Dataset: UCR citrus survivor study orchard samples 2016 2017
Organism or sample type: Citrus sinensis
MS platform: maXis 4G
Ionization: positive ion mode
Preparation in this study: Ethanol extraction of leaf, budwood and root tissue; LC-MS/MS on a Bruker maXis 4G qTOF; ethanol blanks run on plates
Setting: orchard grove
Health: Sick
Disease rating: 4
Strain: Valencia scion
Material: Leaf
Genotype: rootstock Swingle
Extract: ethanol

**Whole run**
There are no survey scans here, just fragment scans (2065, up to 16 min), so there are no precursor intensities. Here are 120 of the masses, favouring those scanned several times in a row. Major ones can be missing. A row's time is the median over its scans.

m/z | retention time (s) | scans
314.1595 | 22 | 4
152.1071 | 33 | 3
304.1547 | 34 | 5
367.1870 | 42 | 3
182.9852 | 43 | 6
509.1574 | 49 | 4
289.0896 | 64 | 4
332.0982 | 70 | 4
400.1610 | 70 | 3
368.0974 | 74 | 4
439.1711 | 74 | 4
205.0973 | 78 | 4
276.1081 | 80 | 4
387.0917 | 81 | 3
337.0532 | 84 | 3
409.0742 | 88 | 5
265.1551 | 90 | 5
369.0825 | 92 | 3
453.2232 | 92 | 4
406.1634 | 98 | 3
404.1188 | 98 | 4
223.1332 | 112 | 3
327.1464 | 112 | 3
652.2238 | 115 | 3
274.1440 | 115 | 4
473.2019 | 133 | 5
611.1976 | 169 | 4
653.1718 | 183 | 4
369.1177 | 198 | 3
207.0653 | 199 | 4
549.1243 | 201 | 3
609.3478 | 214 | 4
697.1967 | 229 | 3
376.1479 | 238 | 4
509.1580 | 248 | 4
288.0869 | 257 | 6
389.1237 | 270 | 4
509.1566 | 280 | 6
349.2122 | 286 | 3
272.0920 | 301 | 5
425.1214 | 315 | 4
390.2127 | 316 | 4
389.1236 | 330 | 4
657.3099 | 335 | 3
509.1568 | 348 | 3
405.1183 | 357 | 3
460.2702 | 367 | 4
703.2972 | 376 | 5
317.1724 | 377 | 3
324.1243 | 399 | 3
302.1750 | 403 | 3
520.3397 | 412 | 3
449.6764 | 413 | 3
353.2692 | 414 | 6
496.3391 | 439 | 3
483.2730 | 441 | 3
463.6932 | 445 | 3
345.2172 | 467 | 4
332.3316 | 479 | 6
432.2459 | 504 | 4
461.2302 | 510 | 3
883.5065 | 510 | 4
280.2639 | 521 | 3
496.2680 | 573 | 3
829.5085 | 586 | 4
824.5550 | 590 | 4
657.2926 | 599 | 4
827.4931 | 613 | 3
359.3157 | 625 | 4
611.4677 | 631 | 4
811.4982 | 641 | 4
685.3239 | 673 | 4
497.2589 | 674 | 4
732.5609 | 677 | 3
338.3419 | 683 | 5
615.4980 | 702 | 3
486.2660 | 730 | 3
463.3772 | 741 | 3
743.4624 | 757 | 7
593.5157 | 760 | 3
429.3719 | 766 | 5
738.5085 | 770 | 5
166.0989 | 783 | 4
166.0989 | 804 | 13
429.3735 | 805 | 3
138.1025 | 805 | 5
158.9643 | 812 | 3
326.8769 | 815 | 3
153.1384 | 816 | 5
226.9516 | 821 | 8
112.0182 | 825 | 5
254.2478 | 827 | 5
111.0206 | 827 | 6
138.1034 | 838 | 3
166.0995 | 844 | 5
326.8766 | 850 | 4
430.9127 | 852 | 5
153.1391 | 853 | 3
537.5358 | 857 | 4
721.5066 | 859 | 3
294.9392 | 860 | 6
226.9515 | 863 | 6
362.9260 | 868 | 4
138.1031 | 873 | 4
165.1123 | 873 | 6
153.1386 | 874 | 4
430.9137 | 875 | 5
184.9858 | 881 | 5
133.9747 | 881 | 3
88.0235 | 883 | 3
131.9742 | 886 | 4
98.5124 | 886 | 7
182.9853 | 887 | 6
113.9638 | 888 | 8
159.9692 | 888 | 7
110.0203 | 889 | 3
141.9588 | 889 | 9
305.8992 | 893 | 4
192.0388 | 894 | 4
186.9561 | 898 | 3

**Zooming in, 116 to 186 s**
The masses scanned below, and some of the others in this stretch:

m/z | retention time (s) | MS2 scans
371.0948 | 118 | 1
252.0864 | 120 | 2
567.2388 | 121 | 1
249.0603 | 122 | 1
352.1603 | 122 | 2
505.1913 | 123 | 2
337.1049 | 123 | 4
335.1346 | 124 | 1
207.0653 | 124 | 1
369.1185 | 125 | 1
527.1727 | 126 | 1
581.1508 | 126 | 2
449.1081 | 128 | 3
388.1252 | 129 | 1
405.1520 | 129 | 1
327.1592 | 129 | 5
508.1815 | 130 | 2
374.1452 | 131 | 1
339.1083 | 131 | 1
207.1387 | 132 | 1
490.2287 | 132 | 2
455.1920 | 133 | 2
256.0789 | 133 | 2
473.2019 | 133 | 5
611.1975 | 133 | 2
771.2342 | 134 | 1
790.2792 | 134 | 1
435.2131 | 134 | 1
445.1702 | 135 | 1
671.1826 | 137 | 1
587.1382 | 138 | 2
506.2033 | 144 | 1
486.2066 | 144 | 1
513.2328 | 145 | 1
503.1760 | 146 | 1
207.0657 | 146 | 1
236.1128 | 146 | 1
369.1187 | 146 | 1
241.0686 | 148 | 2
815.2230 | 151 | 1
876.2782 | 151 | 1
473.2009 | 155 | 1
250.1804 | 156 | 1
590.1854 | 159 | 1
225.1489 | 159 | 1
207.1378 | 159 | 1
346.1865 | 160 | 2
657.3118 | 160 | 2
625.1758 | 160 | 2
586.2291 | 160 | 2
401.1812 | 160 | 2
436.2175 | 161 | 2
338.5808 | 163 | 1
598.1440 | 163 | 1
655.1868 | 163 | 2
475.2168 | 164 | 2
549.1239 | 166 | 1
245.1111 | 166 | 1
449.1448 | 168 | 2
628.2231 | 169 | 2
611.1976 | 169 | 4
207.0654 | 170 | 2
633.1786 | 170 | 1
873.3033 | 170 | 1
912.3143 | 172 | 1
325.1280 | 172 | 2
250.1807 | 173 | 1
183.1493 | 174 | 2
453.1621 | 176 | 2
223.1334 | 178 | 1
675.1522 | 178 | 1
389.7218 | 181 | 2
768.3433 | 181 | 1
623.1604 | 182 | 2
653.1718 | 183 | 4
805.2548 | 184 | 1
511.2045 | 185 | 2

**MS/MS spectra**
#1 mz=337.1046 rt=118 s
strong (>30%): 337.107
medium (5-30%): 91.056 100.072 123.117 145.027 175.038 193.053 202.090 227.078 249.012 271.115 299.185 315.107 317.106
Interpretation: Ion formula probably C18H18NaO5+. This scan alone may not settle the call.

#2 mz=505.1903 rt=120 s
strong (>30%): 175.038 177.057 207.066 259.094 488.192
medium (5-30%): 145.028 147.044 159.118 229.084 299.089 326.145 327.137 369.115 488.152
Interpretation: Ion formula probably C22H33O13+. (p = 0.72).
Candidates for C22H32O13 [M+H]+, with the chance of each: COc1cc(C=CC(=O)OCC2OC(OCC(C)(O)C(O)CO)C(O)C(O)C2O)cc(OC)c1O 19%; COc1cc(C=CC(=O)OCC2OC(OCC(O)C(C)(O)CO)C(O)C(O)C2O)cc(OC)c1O 11%; CC=C(C)C(=O)OC(C)C1C(OC2OC(CO)C(O)C(O)C2O)OC=C(C(=O)OC)C1CC(=O)O 6%; something else 64%
Fragment ions: m/z 145.028 C9H5O2+; m/z 147.044 C9H7O2+; m/z 175.038 C10H7O3+; m/z 207.066 C11H11O4+; m/z 229.084 C14H13O3+; m/z 259.094 C15H15O4+; m/z 369.115 C17H21O9+

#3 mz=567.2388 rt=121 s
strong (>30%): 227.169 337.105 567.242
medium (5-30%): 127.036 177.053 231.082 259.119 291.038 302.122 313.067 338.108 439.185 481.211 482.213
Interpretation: Tentative formulas, best first: C32H37N2NaO4P+ 0.21.

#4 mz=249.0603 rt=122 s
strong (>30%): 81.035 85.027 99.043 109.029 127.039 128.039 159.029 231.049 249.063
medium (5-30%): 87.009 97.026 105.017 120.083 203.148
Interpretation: The ion is C9H13O8+. May be an in-source fragment. (p = 0.95).
Fragment ions: m/z 81.035 C5H5O+; m/z 85.027 C4H5O2+; m/z 87.009 C3H3O3+; m/z 99.043 C5H7O2+; m/z 105.017 C3H5O4+; m/z 109.029 C6H5O2+; m/z 127.039 C6H7O3+; m/z 159.029 C6H7O5+ (loss of C3H6O3); m/z 231.049 C9H11O7+ (loss of H2O); m/z 249.063 C9H13O8+ precursor

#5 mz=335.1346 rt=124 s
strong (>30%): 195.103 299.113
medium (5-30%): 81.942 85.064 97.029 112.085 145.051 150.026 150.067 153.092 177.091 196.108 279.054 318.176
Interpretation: The ion is C14H23O9+. Another ion of the same compound would help confirm this. (p = 0.94).
Fragment ions: m/z 85.064 C5H9O+; m/z 97.029 C5H5O2+; m/z 145.051 C6H9O4+; m/z 153.092 C9H13O2+; m/z 177.091 C11H13O2+; m/z 195.103 C11H15O3+; m/z 299.113 C14H19O7+ (loss of 2 H2O)

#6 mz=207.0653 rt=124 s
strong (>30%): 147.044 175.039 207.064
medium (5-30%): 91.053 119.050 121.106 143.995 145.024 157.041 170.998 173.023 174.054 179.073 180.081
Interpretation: Likely Sinapic acid, COc1cc(C=CC(=O)O)cc(OC)c1O (C11H12O5, [M+H-H2O]+). (p = 0.79).
Candidates for C11H12O5 [M+H-H2O]+, with the chance of each: Sinapic acid, COc1cc(C=CC(=O)O)cc(OC)c1O 79%; something else 21%
Fragment ions: m/z 91.053 C7H7+ benzyl/tropylium; m/z 119.050 C8H7O+ (loss of C3H4O3); m/z 147.044 C9H7O2+ coumaroyl acylium; m/z 175.039 C10H7O3+ (loss of CH4O); m/z 207.064 C11H11O4+ precursor

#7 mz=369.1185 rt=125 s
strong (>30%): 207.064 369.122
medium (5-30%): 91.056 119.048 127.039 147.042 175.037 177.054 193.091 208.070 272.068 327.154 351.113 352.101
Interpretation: Likely formula C17H20O9 ([M+H]+, ion C17H21O9+). (p = 0.83). Class: Cinnamic acids and derivatives.
Fragment ions: m/z 119.048 C8H7O+; m/z 127.039 C6H7O3+; m/z 147.042 C9H7O2+; m/z 175.037 C10H7O3+; m/z 177.054 C10H9O3+; m/z 207.064 C11H11O4+; m/z 369.122 C17H21O9+ precursor

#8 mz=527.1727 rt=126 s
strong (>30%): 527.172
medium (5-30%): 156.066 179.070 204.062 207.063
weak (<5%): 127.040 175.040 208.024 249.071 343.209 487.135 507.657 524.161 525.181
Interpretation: The ion is C22H32NaO13+. Another ion of the same compound would help confirm this.

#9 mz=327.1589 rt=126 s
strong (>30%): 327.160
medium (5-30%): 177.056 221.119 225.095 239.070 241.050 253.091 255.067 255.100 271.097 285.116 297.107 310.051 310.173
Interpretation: Likely formula C20H22O4 ([M+H]+, ion C20H23O4+).

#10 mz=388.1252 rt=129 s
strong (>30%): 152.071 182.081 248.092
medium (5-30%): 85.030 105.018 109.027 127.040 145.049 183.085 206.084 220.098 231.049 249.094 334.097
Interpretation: Likely formula C16H21NO10 ([M+H]+, ion C16H22NO10+). (p = 0.76).
Fragment ions: m/z 105.018 C3H5O4+; m/z 109.027 C6H5O2+; m/z 127.040 C6H7O3+; m/z 145.049 C6H9O4+; m/z 152.071 C8H10NO2+; m/z 182.081 C9H12NO3+; m/z 220.098 C12H14NO3+; m/z 231.049 C9H11O7+; m/z 248.092 C13H14NO4+

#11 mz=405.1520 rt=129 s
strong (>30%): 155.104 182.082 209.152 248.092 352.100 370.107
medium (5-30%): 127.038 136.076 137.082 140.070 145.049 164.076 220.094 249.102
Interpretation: Appears at about the same time as scan 10, and the two masses fit one molecule, C16H21NO10, as [M+H]+ there and [M+NH4]+ here. That would make the ion C16H25N2O10+.
Fragment ions: m/z 127.038 C6H7O3+; m/z 136.076 C8H10NO+; m/z 137.082 C5H13O4+; m/z 140.070 C7H10NO2+; m/z 145.049 C6H9O4+; m/z 182.082 C9H12NO3+; m/z 209.152 C13H21O2+; m/z 248.092 C13H14NO4+; m/z 352.100 C16H18NO8+ (loss of 2 H2O + NH3)

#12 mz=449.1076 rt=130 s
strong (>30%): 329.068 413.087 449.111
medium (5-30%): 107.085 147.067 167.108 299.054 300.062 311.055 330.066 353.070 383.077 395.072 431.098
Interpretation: The ion is C21H21O11+. May be an in-source fragment. (p = 1.00).
Fragment ions: m/z 107.085 C8H11+; m/z 167.108 C10H15O2+; m/z 299.054 C16H11O6+; m/z 311.055 C17H11O6+; m/z 383.077 C20H15O8+; m/z 395.072 C21H15O8+ (loss of 3 H2O); m/z 413.087 C21H17O9+ (loss of 2 H2O); m/z 431.098 C21H19O10+ (loss of H2O); m/z 449.111 C21H21O11+ precursor

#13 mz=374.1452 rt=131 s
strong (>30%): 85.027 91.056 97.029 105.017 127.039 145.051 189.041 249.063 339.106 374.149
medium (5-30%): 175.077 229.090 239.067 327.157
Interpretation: Neutral losses: H2O + NH3 to 339.106. Small ions: 105.017 C3H5O4+.

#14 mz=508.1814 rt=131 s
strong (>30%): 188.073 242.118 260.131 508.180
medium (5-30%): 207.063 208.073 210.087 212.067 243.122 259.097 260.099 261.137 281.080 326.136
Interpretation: Likely formula C24H29NO11 ([M+H]+, ion C24H30NO11+). This scan alone may not settle the call. (p = 0.86).
Fragment ions: m/z 207.063 C11H11O4+; m/z 242.118 C15H16NO2+; m/z 259.097 C15H15O4+; m/z 260.099 C7H18NO9+; m/z 281.080 C17H13O4+; m/z 326.136 C19H20NO4+; m/z 508.180 C24H30NO11+ precursor

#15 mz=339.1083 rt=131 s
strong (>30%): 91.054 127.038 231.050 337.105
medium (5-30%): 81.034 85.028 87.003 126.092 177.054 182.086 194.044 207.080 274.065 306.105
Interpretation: The ion is C16H19O8+. This scan alone may not settle the call. (p = 0.94).
Fragment ions: m/z 81.034 C5H5O+; m/z 85.028 C4H5O2+; m/z 91.054 C7H7+; m/z 127.038 C6H7O3+; m/z 177.054 C10H9O3+; m/z 207.080 C15H11O+; m/z 231.050 C9H11O7+

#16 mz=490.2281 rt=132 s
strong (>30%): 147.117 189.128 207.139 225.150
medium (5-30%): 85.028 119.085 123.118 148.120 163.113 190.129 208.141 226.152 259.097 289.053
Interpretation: Likely formula C22H32O11 ([M+NH4]+, ion C22H36NO11+). (p = 0.98).
Fragment ions: m/z 85.028 C4H5O2+; m/z 119.085 C9H11+; m/z 123.118 C9H15+; m/z 147.117 C11H15+; m/z 189.128 C13H17O+; m/z 207.139 C13H19O2+; m/z 225.150 C13H21O3+; m/z 259.097 C15H15O4+; m/z 289.053 C11H13O9+

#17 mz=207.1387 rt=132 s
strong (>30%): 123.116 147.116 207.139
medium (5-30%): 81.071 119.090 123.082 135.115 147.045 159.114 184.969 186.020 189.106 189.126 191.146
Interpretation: Ion formula probably C13H19O2+. (p = 0.81).
Candidates, with the chance of each: CC(=O)C=CC12OC1(C)CC(O)CC2(C)C as [M+H-H2O]+ 14%; (8-methylspiro[4.5]deca-2,8-dien-4-yl) acetate, CC(=O)OC1C=CCC12CC=C(C)CC2 as [M+H]+ 4%; something else 82%
Fragment ions: m/z 81.071 C6H9+; m/z 123.116 C9H15+ (loss of C4H4O2); m/z 147.116 C11H15+ (loss of C2H4O2); m/z 189.126 C13H17O+ (loss of H2O); m/z 207.139 C13H19O2+ precursor

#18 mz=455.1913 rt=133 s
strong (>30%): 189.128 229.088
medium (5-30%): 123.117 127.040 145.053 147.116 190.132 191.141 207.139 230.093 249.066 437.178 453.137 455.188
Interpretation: Ion formula probably C22H31O10+. (p = 0.88).
Fragment ions: m/z 123.117 C9H15+; m/z 127.040 C6H7O3+; m/z 147.116 C11H15+; m/z 189.128 C13H17O+; m/z 191.141 C13H19O+; m/z 207.139 C13H19O2+; m/z 229.088 C14H13O3+; m/z 437.178 C22H29O9+ (loss of H2O); m/z 455.188 C22H31O10+ precursor

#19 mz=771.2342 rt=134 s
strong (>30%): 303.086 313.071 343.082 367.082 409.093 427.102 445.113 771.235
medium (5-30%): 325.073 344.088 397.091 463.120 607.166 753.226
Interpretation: [M+H]+ of C34H42O20; a weak lead is 7-O-[alpha-rhamnosyl-(1->2)-glucosyl]isoscoparin, COc1cc(-c2cc(=O)c3c(O)c(C4OC(CO)C(O)C(O)C4O)c(OC4OC(CO)C(O)C(O)C4OC4OC(C)C(O)C(O)C4O)cc3o2)ccc1O or something close to it. (p = 0.52).
Fragment ions: m/z 303.086 C16H15O6+; m/z 313.071 C17H13O6+; m/z 325.073 C18H13O6+; m/z 343.082 C18H15O7+; m/z 367.082 C20H15O7+; m/z 397.091 C21H17O8+; m/z 427.102 C22H19O9+; m/z 445.113 C22H21O10+; m/z 463.120 C22H23O11+; m/z 753.226 C34H41O19+ (loss of H2O); m/z 771.235 C34H43O20+ precursor

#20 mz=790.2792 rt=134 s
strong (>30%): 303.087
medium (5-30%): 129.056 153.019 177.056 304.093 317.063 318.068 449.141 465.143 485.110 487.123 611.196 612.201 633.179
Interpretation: [M+NH4]+ of C34H44O20; a weak lead is alpha-Glucosyl Hesperidin, COc1ccc(C2CC(=O)c3c(O)cc(OC4OC(COC5OC(C)C(O)C(O)C5O)C(OC5OC(CO)C(O)C(O)C5O)C(O)C4O)cc3O2)cc1O or something close to it. (p = 0.50). Class: Flavonoids.
Fragment ions: m/z 129.056 C6H9O3+; m/z 153.019 C7H5O4+; m/z 177.056 C10H9O3+; m/z 303.087 C16H15O6+; m/z 317.063 C16H13O7+; m/z 449.141 C22H25O10+; m/z 485.110 C17H25O16+; m/z 611.196 C28H35O15+; m/z 612.201 C20H38NO20+

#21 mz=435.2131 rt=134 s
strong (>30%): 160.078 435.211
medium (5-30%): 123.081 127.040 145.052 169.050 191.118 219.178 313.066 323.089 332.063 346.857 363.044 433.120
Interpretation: Small ions: 123.081 C8H11O+.

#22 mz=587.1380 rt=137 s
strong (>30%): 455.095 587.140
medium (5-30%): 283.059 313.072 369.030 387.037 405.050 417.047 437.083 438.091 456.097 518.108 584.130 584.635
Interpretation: Likely formula C26H28O14 ([M+Na]+, ion C26H28NaO14+). (p = 0.97).
Fragment ions: m/z 387.037 C18H11O10+; m/z 417.047 C19H13O11+; m/z 455.095 C21H20NaO10+; m/z 587.140 C26H28NaO14+ precursor

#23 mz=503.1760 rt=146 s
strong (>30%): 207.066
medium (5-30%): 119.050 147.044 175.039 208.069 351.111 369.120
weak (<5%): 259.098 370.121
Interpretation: Likely formula C22H30O13 ([M+H]+, ion C22H31O13+). (p = 0.97).
Fragment ions: m/z 147.044 C9H7O2+; m/z 175.039 C10H7O3+; m/z 207.066 C11H11O4+; m/z 351.111 C10H23O13+; m/z 369.120 C17H21O9+

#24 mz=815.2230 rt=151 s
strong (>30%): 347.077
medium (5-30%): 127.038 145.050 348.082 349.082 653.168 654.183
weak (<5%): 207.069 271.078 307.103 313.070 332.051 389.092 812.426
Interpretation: Likely formula C35H42O22 ([M+H]+, ion C35H43O22+). (p = 0.92).
Candidates for C35H42O22 [M+H]+, with the chance of each: COc1cc(-c2oc3c(OC)c(O)cc(O)c3c(=O)c2OC2OC(COC(=O)CC(C)(O)CC(=O)OC3OC(CO)C(O)C(O)C3O)C(O)C(O)C2O)ccc1O 16%; something else 84%
Fragment ions: m/z 127.038 C6H7O3+; m/z 145.050 C6H9O4+; m/z 307.103 C12H19O9+; m/z 347.077 C17H15O8+; m/z 389.092 C12H21O14+; m/z 653.168 C29H33O17+

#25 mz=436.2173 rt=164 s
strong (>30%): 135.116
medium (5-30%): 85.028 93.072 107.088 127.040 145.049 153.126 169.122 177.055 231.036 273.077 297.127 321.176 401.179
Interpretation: Likely formula C19H30O10 ([M+NH4]+, ion C19H34NO10+). (p = 0.96).
Fragment ions: m/z 85.028 C4H5O2+; m/z 127.040 C6H7O3+; m/z 135.116 C10H15+; m/z 145.049 C6H9O4+; m/z 169.122 C10H17O2+; m/z 177.055 C10H9O3+; m/z 401.179 C19H29O9+ (loss of H2O + NH3)

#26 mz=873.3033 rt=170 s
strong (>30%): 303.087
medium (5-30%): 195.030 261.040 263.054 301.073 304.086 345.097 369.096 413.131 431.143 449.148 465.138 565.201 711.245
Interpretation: Ion formula probably C39H53O22+. (p = 0.58).
Fragment ions: m/z 195.030 C9H7O5+; m/z 261.040 C13H9O6+; m/z 263.054 C13H11O6+; m/z 301.073 C16H13O6+; m/z 303.087 C16H15O6+; m/z 345.097 C18H17O7+; m/z 369.096 C20H17O7+; m/z 449.148 C15H29O15+; m/z 465.138 C22H25O11+; m/z 565.201 C20H37O18+; m/z 711.245 C33H43O17+

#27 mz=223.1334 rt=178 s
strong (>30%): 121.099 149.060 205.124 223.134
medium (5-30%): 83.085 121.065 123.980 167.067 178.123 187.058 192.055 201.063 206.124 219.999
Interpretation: The ion is C13H19O3+. Some main peaks are unassigned, so the spectrum may be mixed.

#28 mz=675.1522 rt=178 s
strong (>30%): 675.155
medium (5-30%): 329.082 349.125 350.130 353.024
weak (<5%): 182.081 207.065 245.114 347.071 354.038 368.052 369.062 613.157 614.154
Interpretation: Likely formula C29H32O17 ([M+Na]+, ion C29H32NaO17+). (p = 0.97).
Candidates for C29H32O17 [M+Na]+, with the chance of each: COc1cc(-c2oc3c(OC)c(O)cc(O)c3c(=O)c2OC2OC(COC(=O)CC(C)(O)CC(=O)O)C(O)C(O)C2O)ccc1O 42%; COc1cc(-c2oc3cc(O)c(OC)c(O)c3c(=O)c2OC2OC(COC(=O)CC(C)(O)CC(=O)O)C(O)C(O)C2O)ccc1O (in silico) 3%; something else 55%
Fragment ions: m/z 207.065 C11H11O4+; m/z 245.114 C13H18NaO3+; m/z 613.157 C28H30NaO14+ (loss of CH2O3); m/z 675.155 C29H32NaO17+ precursor

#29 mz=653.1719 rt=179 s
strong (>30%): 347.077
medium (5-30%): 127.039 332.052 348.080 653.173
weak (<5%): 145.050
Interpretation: The ion is C29H33O17+. (p = 1.00).
Fragment ions: m/z 127.039 C6H7O3+; m/z 145.050 C6H9O4+; m/z 347.077 C17H15O8+; m/z 653.173 C29H33O17+ precursor

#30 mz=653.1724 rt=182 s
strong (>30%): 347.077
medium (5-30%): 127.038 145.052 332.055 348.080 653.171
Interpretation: The ion is C29H33O17+. (p = 1.00).
Fragment ions: m/z 127.038 C6H7O3+; m/z 347.077 C17H15O8+; m/z 653.171 C29H33O17+ precursor

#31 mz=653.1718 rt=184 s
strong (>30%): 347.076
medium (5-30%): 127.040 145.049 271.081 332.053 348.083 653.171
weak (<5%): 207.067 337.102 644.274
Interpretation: The ion is C29H33O17+. (p = 1.00).
Fragment ions: m/z 127.040 C6H7O3+; m/z 145.049 C6H9O4+; m/z 207.067 C11H11O4+; m/z 271.081 C12H15O7+; m/z 347.076 C17H15O8+; m/z 653.171 C29H33O17+ precursor

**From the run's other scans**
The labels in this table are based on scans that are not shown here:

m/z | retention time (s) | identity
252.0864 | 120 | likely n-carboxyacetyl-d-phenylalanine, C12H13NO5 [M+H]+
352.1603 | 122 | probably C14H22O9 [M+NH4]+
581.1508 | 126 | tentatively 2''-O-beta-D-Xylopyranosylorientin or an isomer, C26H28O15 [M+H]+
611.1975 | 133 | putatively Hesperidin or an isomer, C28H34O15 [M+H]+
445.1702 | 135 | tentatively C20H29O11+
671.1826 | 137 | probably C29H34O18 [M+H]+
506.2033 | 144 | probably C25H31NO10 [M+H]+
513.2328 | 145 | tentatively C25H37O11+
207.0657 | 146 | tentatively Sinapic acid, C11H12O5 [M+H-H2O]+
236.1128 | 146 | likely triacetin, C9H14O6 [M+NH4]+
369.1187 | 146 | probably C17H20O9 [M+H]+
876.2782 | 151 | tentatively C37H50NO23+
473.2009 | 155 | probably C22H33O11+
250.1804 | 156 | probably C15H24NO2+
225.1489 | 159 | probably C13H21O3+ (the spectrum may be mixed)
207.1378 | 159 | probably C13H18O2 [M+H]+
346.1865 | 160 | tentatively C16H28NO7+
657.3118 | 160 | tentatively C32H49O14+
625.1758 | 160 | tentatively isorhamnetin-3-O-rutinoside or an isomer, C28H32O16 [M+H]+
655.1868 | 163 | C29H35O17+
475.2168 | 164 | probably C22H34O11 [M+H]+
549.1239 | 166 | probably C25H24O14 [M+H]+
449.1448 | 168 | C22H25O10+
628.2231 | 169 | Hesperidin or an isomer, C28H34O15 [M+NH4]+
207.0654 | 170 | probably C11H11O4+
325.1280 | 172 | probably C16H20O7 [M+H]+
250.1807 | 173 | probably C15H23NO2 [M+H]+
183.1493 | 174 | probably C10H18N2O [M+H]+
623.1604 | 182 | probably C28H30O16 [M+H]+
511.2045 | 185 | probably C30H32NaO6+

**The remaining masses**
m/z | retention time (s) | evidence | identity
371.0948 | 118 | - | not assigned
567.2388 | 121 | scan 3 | not assigned
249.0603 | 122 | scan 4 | C9H13O8+
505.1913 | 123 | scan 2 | tentatively C22H33O13+
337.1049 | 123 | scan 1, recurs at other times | tentatively C18H18NaO5+ (perhaps background, or a peak's tail)
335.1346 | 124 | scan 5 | probably C14H23O9+
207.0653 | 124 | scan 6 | likely Sinapic acid, C11H12O5 [M+H-H2O]+
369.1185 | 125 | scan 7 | probably C17H20O9 [M+H]+
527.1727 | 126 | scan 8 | probably C22H32NaO13+
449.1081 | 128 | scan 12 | C21H21O11+
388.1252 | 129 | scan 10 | probably C16H21NO10 [M+H]+
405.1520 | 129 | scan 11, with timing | probably [M+NH4]+ of the molecule that gives 388.1252 (C16H21NO10)
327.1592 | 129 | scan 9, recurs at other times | probably C20H22O4 [M+H]+ (perhaps background, or a peak's tail)
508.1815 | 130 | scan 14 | probably C24H29NO11 [M+H]+
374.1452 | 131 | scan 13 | not assigned
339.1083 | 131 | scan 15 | probably C16H19O8+
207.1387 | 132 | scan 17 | tentatively C13H19O2+
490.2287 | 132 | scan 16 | probably C22H32O11 [M+NH4]+
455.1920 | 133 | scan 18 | tentatively C22H31O10+
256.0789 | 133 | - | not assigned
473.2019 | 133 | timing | probably [M+H]+ of the molecule that gives 490.2287 (C22H32O11)
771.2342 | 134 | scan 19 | tentatively 7-O-[alpha-rhamnosyl-(1->2)-glucosyl]isoscoparin or an isomer, C34H42O20 [M+H]+
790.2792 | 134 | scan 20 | tentatively alpha-Glucosyl Hesperidin or an isomer, C34H44O20 [M+NH4]+
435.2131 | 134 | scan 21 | not assigned
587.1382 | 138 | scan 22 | probably C26H28O14 [M+Na]+
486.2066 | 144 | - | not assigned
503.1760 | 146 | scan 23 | probably C22H30O13 [M+H]+
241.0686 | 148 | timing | probably [M+Na]+ of the molecule that gives 236.1128 (likely triacetin)
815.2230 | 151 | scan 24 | probably C35H42O22 [M+H]+
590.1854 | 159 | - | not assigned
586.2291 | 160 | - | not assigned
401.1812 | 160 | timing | probably [M+H-H2O]+ of the molecule that gives 436.2175 (C19H30O10)
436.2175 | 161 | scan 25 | probably C19H30O10 [M+NH4]+
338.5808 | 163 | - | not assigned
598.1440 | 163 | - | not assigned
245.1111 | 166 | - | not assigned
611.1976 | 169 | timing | probably [M+H]+ of the molecule that gives 628.2231 (Hesperidin or an isomer)
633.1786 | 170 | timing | probably [M+Na]+ of the molecule that gives 628.2231 (Hesperidin or an isomer)
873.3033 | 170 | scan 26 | tentatively C39H53O22+
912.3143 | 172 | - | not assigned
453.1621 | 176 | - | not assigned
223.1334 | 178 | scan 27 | probably C13H19O3+ (the spectrum may be mixed)
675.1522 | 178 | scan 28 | probably C29H32O17 [M+Na]+
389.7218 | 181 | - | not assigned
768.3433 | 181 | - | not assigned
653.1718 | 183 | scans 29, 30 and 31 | C29H33O17+
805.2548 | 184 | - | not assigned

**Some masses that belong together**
- At 129 s, 2 masses probably come from one molecule, C16H21NO10: 388.1252 [M+H]+ and 405.1520 [M+NH4]+.
- At 132 s, 2 masses probably come from one molecule, C22H32O11: 490.2287 [M+NH4]+ and 473.2019 [M+H]+.
- At 146 s, 2 masses probably come from one molecule, likely triacetin (C9H14O6): 236.1128 [M+NH4]+ and 241.0686 [M+Na]+.
- At 161 s, 2 masses probably come from one molecule, C19H30O10: 436.2175 [M+NH4]+ and 401.1812 [M+H-H2O]+.
- At 169 s, 3 masses probably come from one molecule, Hesperidin or an isomer (C28H34O15): 628.2231 [M+NH4]+, 611.1976 [M+H]+ and 633.1786 [M+Na]+.